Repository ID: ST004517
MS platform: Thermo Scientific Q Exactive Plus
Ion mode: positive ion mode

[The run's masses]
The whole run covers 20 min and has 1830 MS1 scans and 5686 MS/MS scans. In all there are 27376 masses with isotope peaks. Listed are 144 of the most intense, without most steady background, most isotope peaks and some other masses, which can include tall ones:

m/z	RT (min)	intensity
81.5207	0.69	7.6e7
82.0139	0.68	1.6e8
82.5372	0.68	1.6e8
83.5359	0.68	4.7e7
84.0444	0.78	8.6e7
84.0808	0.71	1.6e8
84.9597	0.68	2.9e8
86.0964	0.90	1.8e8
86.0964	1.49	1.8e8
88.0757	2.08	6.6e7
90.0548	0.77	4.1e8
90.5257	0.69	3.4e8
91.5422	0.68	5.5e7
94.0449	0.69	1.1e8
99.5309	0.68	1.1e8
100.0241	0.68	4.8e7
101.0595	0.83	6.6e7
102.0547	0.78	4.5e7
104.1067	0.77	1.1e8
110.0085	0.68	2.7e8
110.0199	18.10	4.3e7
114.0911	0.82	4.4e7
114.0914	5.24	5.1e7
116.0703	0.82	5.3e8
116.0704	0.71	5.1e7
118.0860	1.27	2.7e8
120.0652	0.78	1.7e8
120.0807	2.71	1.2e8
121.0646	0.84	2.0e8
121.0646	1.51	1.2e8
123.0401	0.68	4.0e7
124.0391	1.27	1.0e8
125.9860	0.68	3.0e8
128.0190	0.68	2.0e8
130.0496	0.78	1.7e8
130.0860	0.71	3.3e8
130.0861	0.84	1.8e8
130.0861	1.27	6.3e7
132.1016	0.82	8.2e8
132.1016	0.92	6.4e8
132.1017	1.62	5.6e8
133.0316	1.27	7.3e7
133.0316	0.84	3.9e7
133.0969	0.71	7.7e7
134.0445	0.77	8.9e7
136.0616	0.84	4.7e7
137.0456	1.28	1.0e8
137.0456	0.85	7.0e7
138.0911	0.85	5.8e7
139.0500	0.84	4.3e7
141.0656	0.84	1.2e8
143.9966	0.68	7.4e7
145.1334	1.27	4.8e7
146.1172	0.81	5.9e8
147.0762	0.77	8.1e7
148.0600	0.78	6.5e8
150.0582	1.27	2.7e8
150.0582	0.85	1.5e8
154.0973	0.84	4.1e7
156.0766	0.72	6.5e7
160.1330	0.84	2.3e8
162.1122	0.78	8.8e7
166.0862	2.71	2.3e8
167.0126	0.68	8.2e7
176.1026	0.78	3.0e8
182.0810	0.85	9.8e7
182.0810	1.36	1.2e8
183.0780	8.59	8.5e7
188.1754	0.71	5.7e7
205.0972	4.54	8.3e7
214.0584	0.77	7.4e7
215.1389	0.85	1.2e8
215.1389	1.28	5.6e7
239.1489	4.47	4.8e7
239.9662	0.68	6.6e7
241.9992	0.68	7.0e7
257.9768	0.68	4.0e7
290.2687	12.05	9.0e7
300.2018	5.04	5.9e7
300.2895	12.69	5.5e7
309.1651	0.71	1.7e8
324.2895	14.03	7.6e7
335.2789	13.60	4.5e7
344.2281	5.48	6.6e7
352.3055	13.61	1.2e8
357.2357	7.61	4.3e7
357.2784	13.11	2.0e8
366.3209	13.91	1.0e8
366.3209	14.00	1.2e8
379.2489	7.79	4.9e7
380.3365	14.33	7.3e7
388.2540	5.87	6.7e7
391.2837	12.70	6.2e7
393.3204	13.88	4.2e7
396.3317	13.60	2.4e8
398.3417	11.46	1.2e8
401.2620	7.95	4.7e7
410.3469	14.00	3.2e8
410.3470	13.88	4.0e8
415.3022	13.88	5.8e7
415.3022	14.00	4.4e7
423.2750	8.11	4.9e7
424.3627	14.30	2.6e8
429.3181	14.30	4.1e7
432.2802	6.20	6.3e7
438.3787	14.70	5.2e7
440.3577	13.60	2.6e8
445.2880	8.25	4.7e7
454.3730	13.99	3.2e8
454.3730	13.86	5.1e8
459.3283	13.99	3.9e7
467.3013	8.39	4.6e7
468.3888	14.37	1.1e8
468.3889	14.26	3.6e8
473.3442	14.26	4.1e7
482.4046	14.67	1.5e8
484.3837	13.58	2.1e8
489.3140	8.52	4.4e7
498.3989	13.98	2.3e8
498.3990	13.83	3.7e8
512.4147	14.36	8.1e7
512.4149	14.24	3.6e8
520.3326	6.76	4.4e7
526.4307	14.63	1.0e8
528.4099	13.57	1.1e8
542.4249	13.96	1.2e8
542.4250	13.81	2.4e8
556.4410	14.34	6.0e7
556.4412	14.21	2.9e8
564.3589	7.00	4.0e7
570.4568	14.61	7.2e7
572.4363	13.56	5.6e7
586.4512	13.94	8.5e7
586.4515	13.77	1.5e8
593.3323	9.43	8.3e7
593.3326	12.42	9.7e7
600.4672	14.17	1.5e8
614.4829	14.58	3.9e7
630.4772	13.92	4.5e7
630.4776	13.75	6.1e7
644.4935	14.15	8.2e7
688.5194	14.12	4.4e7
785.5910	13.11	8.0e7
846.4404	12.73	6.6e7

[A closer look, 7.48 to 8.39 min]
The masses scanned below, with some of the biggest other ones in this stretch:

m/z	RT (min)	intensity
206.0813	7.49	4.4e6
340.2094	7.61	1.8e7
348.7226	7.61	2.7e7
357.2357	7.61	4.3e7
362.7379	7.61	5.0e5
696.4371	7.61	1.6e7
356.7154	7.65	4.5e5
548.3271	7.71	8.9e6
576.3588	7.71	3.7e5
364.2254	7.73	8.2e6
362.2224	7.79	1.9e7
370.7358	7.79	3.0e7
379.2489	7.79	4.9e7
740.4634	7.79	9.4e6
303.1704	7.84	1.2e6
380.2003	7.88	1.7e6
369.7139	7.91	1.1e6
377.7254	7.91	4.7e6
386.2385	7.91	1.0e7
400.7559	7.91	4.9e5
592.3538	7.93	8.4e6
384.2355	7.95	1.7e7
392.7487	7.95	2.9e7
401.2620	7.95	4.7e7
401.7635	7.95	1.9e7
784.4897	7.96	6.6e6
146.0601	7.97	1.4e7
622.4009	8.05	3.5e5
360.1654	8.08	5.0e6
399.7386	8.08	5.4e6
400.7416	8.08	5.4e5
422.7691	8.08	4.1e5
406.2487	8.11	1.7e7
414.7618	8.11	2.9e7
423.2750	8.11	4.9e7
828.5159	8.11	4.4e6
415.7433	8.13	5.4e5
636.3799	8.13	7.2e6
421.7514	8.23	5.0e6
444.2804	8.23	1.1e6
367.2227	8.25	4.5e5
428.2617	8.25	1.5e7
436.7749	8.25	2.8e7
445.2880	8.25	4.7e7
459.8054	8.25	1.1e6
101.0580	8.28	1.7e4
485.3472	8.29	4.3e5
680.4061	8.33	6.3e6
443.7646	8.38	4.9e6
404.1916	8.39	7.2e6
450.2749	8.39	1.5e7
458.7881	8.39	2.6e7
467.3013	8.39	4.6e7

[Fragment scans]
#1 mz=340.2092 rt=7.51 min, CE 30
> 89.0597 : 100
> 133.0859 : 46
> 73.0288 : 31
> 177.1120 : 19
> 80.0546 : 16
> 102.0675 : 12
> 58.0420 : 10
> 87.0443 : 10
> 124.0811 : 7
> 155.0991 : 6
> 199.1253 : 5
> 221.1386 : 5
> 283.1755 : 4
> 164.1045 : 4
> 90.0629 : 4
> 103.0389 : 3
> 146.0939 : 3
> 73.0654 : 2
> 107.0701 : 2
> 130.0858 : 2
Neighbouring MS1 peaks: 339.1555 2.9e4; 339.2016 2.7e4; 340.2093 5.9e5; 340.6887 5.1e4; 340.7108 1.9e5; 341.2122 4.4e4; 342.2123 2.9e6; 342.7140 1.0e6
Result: Small ions: 89.0597 C4H9O2+, 87.0443 C4H7O2+, 73.0288 C3H5O2+.

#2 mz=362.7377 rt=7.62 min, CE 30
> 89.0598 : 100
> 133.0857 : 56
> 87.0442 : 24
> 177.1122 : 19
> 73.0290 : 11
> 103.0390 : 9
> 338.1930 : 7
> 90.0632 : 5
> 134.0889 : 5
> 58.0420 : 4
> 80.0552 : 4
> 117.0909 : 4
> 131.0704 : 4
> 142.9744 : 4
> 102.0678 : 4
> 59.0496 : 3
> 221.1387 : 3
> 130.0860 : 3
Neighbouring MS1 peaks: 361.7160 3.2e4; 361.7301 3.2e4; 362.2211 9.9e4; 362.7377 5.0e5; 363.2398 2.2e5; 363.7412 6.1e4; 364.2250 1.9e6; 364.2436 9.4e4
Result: Small ions: 103.0390 C4H7O3+, 89.0598 C4H9O2+, 87.0442 C4H7O2+, 73.0290 C3H5O2+.

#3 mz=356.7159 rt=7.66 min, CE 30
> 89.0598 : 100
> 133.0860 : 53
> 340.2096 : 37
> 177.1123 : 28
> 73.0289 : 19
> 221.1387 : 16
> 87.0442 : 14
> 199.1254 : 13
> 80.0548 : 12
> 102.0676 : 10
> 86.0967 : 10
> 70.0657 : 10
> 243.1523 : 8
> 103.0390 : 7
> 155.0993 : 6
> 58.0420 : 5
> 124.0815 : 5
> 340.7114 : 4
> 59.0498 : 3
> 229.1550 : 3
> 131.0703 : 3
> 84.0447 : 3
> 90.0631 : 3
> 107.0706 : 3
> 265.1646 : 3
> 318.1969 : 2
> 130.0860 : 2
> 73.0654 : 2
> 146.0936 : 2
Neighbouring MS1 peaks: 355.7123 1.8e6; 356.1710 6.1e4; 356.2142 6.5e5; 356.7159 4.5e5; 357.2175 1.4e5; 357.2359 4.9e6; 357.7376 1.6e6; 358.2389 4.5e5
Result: Small ions: 103.0390 C4H7O3+, 89.0598 C4H9O2+, 87.0442 C4H7O2+, 86.0967 C5H12N+, 73.0289 C3H5O2+, 70.0657 C4H8N+. The spectrum may be mixed.

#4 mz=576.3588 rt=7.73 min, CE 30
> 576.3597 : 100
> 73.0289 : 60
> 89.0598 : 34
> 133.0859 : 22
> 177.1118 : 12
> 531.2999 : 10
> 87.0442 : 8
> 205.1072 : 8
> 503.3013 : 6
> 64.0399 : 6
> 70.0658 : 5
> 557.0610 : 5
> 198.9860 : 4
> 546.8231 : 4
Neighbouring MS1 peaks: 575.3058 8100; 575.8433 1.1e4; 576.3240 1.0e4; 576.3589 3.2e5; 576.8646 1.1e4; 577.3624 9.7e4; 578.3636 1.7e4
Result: Ion formula probably C25H54NO13+.
Possible structures for C25H50O13 [M+NH4]+ (probability): CCOC(=O)CCOCCOCCOCCOCCOCCOCCOCCOCCOCCOCCO (0.24) | OCCOCCOCCOCCOCCOCCOCCOCCOCCOCCOCCOCC1CO1 (0.17) | something else (0.59)
Peak assignments: 73.0289 C3H5O2+ | 87.0442 C4H7O2+ | 89.0598 C4H9O2+ | 177.1118 C8H17O4+ | 205.1072 C9H17O5+ | 531.2999 C23H47O13+ loss of C2H7N | 576.3597 C25H54NO13+ (precursor)

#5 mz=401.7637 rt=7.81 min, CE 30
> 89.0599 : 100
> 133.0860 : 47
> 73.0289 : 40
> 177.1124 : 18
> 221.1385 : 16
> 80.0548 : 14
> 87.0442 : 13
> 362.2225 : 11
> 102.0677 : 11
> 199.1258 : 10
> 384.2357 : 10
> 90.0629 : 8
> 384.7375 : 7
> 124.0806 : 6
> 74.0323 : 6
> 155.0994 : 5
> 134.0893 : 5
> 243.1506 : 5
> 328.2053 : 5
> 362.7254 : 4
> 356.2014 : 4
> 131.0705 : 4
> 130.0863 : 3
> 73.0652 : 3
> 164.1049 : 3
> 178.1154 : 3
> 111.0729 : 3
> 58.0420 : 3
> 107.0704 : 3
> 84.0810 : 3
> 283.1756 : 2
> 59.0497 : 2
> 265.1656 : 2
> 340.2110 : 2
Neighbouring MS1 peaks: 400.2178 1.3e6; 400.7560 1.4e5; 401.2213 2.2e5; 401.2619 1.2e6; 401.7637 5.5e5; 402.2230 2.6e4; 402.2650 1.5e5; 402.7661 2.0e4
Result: Small ions: 89.0599 C4H9O2+, 87.0442 C4H7O2+, 73.0289 C3H5O2+. The spectrum may be mixed.

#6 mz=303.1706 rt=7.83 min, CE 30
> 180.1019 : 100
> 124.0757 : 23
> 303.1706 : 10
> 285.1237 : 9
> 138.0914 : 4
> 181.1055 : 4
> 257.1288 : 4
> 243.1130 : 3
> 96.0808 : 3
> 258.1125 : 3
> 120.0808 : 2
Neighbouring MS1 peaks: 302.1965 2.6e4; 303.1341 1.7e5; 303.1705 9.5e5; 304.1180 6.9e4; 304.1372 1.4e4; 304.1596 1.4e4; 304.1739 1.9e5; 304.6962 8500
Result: Ion formula probably C17H23N2O3+.
Peak assignments: 124.0757 C7H10NO+ loss of C10H13NO2 | 138.0914 C8H12NO+ loss of C9H11NO2 | 180.1019 C10H14NO2+ loss of C7H9NO | 303.1706 C17H23N2O3+ (precursor)

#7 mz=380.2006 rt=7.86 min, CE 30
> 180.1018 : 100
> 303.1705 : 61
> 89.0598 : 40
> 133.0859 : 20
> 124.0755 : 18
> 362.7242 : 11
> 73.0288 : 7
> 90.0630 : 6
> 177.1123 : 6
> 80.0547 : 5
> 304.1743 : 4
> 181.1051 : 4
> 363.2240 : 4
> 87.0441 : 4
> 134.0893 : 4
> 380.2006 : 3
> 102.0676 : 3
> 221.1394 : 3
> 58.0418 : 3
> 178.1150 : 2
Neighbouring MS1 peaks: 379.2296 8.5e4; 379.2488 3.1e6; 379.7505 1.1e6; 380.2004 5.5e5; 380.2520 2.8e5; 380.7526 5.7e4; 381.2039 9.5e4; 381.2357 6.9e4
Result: Small ions: 124.0755 C7H10NO+, 89.0598 C4H9O2+, 73.0288 C3H5O2+. The spectrum may be mixed.

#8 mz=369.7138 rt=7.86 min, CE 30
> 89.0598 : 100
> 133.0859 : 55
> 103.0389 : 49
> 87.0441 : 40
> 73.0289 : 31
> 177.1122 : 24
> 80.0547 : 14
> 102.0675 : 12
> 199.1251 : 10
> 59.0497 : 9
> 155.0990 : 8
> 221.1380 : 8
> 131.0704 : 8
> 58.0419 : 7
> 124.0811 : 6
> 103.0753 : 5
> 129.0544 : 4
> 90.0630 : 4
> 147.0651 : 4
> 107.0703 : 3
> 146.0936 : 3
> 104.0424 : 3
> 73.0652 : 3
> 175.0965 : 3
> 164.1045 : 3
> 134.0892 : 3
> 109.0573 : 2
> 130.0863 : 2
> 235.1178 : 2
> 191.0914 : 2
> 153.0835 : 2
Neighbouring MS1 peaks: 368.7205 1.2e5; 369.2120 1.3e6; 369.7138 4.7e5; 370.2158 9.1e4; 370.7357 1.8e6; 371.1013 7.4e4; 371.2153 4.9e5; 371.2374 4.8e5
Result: Small ions: 131.0704 C6H11O3+, 103.0389 C4H7O3+, 89.0598 C4H9O2+, 87.0441 C4H7O2+, 73.0289 C3H5O2+, 59.0497 C3H7O+. The spectrum may be mixed.

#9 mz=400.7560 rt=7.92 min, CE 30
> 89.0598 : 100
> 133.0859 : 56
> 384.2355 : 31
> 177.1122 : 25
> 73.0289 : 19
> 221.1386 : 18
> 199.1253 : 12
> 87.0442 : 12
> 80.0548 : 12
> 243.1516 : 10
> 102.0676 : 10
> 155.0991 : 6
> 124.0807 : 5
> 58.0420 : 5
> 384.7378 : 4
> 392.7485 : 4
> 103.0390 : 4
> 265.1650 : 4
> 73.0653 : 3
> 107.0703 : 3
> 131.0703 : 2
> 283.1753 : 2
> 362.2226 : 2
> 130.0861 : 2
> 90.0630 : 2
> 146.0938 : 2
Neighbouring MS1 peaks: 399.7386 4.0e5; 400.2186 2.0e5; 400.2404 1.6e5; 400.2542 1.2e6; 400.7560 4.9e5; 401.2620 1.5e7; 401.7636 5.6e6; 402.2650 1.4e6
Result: Small ions: 89.0598 C4H9O2+, 87.0442 C4H7O2+, 73.0289 C3H5O2+. The spectrum may be mixed.

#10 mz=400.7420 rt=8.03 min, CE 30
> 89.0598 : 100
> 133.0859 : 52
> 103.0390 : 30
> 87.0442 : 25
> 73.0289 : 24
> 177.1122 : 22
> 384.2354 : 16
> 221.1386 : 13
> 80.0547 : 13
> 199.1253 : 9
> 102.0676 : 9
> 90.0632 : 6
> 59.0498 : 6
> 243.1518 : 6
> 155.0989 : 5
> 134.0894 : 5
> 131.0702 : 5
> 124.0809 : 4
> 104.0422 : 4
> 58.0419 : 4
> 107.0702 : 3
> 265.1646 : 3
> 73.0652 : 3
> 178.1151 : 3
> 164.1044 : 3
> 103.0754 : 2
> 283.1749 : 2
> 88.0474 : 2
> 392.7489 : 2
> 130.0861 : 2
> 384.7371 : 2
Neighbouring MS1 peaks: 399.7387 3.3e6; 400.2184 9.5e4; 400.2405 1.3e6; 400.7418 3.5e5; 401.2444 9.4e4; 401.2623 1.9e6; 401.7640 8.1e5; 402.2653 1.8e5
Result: Small ions: 131.0702 C6H11O3+, 103.0390 C4H7O3+, 89.0598 C4H9O2+, 87.0442 C4H7O2+, 73.0289 C3H5O2+, 59.0498 C3H7O+. The spectrum may be mixed.

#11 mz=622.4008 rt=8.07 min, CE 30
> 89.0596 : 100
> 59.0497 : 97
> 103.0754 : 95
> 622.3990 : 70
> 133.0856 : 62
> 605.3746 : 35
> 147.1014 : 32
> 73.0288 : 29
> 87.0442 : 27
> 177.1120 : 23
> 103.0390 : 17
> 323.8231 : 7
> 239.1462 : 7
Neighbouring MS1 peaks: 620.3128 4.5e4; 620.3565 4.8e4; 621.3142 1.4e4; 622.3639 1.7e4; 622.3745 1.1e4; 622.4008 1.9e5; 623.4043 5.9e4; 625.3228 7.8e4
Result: [M+NH4]+ of C27H56O14; best candidate, uncertain: COCCOCCOCCOCCOCCOCCOCCOCCOCCOCCOCCOCCOCCO.
Possible structures for C27H56O14 [M+NH4]+ (probability): COCCOCCOCCOCCOCCOCCOCCOCCOCCOCCOCCOCCOCCO (0.64) | something else (0.36)
Peak assignments: 59.0497 C3H7O+ | 73.0288 C3H5O2+ | 87.0442 C4H7O2+ | 89.0596 C4H9O2+ | 103.0390 C4H7O3+ | 103.0754 C5H11O2+ | 147.1014 C7H15O3+ | 177.1120 C8H17O4+ | 605.3746 C27H57O14+ loss of NH3 | 622.3990 C27H60NO14+ (precursor)

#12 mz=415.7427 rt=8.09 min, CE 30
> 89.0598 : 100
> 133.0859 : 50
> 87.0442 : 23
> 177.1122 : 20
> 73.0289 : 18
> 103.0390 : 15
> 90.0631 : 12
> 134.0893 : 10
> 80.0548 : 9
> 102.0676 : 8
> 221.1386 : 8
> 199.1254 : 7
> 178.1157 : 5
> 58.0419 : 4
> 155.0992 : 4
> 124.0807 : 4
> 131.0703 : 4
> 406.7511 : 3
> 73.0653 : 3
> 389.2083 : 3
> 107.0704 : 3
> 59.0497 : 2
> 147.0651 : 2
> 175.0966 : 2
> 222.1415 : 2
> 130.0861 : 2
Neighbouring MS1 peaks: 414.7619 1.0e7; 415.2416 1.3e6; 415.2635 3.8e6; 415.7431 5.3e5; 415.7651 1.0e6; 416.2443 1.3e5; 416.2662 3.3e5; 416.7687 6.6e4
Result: Small ions: 103.0390 C4H7O3+, 89.0598 C4H9O2+, 87.0442 C4H7O2+, 73.0289 C3H5O2+. The spectrum may be mixed.

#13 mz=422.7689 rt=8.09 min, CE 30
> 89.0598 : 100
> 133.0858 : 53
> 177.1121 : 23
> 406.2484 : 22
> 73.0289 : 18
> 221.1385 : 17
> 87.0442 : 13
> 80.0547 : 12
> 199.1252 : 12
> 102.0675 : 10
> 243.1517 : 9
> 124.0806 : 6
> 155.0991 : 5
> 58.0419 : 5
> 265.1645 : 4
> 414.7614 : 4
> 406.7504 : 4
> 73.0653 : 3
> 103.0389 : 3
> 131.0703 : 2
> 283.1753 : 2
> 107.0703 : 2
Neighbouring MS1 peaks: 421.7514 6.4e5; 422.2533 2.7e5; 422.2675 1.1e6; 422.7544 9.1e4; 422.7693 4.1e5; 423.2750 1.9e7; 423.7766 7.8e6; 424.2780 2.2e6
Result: Small ions: 89.0598 C4H9O2+, 87.0442 C4H7O2+, 73.0289 C3H5O2+. The spectrum may be mixed.

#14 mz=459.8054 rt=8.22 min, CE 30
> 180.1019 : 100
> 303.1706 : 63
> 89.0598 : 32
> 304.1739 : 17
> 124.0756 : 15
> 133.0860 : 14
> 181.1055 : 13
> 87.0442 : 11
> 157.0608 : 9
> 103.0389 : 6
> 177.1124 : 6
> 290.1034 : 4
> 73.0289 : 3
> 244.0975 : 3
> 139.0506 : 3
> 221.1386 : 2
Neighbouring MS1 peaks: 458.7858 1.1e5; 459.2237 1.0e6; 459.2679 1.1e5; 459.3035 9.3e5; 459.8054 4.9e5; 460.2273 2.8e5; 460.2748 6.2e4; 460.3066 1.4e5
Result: Small ions: 157.0608 C6H9N2O3+, 124.0756 C7H10NO+, 103.0389 C4H7O3+, 89.0598 C4H9O2+, 87.0442 C4H7O2+. The spectrum may be mixed.

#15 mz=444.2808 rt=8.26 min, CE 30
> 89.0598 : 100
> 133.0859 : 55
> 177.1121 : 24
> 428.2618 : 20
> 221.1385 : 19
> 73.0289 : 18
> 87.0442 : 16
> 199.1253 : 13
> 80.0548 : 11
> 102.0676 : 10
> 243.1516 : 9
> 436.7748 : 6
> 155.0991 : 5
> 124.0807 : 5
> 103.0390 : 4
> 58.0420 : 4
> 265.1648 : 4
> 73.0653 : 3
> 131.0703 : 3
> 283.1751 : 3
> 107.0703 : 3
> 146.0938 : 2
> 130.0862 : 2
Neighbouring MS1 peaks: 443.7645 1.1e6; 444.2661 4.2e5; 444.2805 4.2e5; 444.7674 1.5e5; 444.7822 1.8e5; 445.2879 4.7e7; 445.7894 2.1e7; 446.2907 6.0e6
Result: Small ions: 89.0598 C4H9O2+, 87.0442 C4H7O2+, 73.0289 C3H5O2+. The spectrum may be mixed.

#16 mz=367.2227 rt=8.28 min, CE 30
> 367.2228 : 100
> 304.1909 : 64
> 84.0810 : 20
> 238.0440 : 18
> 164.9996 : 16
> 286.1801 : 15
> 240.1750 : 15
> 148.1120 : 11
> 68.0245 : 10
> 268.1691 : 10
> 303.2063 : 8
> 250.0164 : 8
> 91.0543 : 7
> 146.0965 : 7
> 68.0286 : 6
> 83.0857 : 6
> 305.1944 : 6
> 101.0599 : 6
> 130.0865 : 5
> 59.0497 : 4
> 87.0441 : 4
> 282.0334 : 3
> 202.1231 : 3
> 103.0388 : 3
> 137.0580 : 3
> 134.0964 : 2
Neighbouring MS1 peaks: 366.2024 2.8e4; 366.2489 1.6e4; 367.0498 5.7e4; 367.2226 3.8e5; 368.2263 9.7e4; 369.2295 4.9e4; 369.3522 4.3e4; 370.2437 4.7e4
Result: Ion formula probably C19H31N2O5+.
Peak assignments: 59.0497 C3H7O+ | 83.0857 C6H11+ | 84.0810 C5H10N+ | 87.0441 C4H7O2+ | 91.0543 C7H7+ | 101.0599 C5H9O2+ | 103.0388 C4H7O3+ | 130.0865 C6H12NO2+ | 146.0965 C10H12N+ | 148.1120 C10H14N+ | 202.1231 C13H16NO+ loss of C6H15NO4 | 240.1750 C17H22N+ | 268.1691 C18H22NO+ | 286.1801 C18H24NO2+ | 303.2063 C18H27N2O2+ loss of CH2O2 + H2O | 304.1909 C18H26NO3+ loss of CH5NO2 | 367.2228 C19H31N2O5+ (precursor)

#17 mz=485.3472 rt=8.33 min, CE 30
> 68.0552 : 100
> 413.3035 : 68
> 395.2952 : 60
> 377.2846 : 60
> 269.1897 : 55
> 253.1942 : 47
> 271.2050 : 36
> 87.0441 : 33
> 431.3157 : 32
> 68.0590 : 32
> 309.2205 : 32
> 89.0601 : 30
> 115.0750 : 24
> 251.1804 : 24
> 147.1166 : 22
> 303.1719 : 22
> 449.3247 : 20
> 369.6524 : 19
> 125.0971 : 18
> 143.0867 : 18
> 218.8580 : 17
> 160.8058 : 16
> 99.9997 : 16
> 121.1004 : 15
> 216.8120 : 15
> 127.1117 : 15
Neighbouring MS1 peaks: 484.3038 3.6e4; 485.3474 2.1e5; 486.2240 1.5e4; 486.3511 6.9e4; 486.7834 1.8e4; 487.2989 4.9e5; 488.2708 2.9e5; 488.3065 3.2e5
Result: Ion formula probably C27H49O7+.

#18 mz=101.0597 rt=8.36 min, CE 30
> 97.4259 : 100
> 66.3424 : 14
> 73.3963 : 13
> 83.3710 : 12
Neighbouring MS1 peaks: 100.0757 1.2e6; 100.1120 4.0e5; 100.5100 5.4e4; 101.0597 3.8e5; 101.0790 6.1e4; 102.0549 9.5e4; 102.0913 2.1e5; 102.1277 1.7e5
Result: Ion formula probably C5H9O2+. This scan alone may not settle the call. Some main peaks are unassigned, so the spectrum may be mixed.

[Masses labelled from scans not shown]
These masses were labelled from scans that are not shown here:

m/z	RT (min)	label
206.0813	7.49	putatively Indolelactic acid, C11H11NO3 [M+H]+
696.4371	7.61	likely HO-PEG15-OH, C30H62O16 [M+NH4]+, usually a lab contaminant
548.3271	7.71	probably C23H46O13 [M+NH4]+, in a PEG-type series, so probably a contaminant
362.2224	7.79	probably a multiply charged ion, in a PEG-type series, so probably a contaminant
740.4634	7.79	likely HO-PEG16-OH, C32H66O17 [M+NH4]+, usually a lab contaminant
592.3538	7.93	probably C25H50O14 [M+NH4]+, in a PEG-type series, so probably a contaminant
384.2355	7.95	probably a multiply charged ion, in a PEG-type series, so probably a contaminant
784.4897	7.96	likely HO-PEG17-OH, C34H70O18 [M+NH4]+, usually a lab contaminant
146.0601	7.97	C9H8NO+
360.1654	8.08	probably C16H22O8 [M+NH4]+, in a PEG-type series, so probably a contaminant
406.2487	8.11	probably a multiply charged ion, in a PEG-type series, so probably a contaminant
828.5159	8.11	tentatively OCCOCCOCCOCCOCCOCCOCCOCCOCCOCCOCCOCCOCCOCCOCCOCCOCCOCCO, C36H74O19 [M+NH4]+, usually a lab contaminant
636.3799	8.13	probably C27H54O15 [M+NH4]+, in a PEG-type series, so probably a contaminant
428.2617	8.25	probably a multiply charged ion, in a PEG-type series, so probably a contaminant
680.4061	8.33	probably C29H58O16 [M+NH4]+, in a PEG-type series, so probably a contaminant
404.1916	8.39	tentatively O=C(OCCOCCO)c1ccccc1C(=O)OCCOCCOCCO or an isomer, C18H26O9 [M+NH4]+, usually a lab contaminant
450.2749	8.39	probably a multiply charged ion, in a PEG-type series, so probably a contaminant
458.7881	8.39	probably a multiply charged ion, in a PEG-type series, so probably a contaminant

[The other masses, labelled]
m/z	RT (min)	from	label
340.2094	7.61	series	probably an ethoxylated polymer, in a series 44.026 Da apart in neutral mass
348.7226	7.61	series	probably an ethoxylated polymer, in a series 44.026 Da apart in neutral mass
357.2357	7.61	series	probably an ethoxylated polymer, in a series 44.026 Da apart in neutral mass
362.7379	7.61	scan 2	unassigned
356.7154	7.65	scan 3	unassigned
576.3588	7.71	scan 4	tentatively C25H54NO13+
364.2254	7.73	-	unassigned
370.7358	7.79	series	probably an ethoxylated polymer, in a series 44.026 Da apart in neutral mass
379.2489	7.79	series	probably an ethoxylated polymer, in a series 44.026 Da apart in neutral mass
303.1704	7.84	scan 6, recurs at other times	tentatively C17H23N2O3+ (perhaps background, or a peak's tail)
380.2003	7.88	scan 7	unassigned
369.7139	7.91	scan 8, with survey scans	probably an isotope peak of 369.2122
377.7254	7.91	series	probably an ethoxylated polymer, in a series 44.026 Da apart in neutral mass
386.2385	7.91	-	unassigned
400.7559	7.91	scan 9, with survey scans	probably an isotope peak of 400.2541
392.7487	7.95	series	probably an ethoxylated polymer, in a series 44.026 Da apart in neutral mass
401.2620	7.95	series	probably an ethoxylated polymer, in a series 44.026 Da apart in neutral mass
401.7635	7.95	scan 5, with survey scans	probably an isotope peak of 401.2620
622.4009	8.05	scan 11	tentatively COCCOCCOCCOCCOCCOCCOCCOCCOCCOCCOCCOCCOCCO, C27H56O14 [M+NH4]+, usually a lab contaminant
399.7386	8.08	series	probably an ethoxylated polymer, in a series 44.026 Da apart in neutral mass
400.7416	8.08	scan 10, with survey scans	probably an isotope peak of 399.7386
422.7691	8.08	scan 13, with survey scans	probably an isotope peak of 422.2673
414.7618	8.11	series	probably an ethoxylated polymer, in a series 44.026 Da apart in neutral mass
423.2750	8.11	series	probably an ethoxylated polymer, in a series 44.026 Da apart in neutral mass
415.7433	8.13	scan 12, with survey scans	probably an isotope peak of 415.2419
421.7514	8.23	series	probably an ethoxylated polymer, in a series 44.026 Da apart in neutral mass
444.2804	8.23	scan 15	unassigned
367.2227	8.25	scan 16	tentatively C19H31N2O5+
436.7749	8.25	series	probably an ethoxylated polymer, in a series 44.026 Da apart in neutral mass
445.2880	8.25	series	probably an ethoxylated polymer, in a series 44.026 Da apart in neutral mass
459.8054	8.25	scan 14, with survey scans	probably an isotope peak of 459.3036
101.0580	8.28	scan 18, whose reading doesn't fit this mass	unassigned
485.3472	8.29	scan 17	tentatively C27H49O7+
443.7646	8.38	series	probably an ethoxylated polymer, in a series 44.026 Da apart in neutral mass
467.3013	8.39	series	probably an ethoxylated polymer, in a series 44.026 Da apart in neutral mass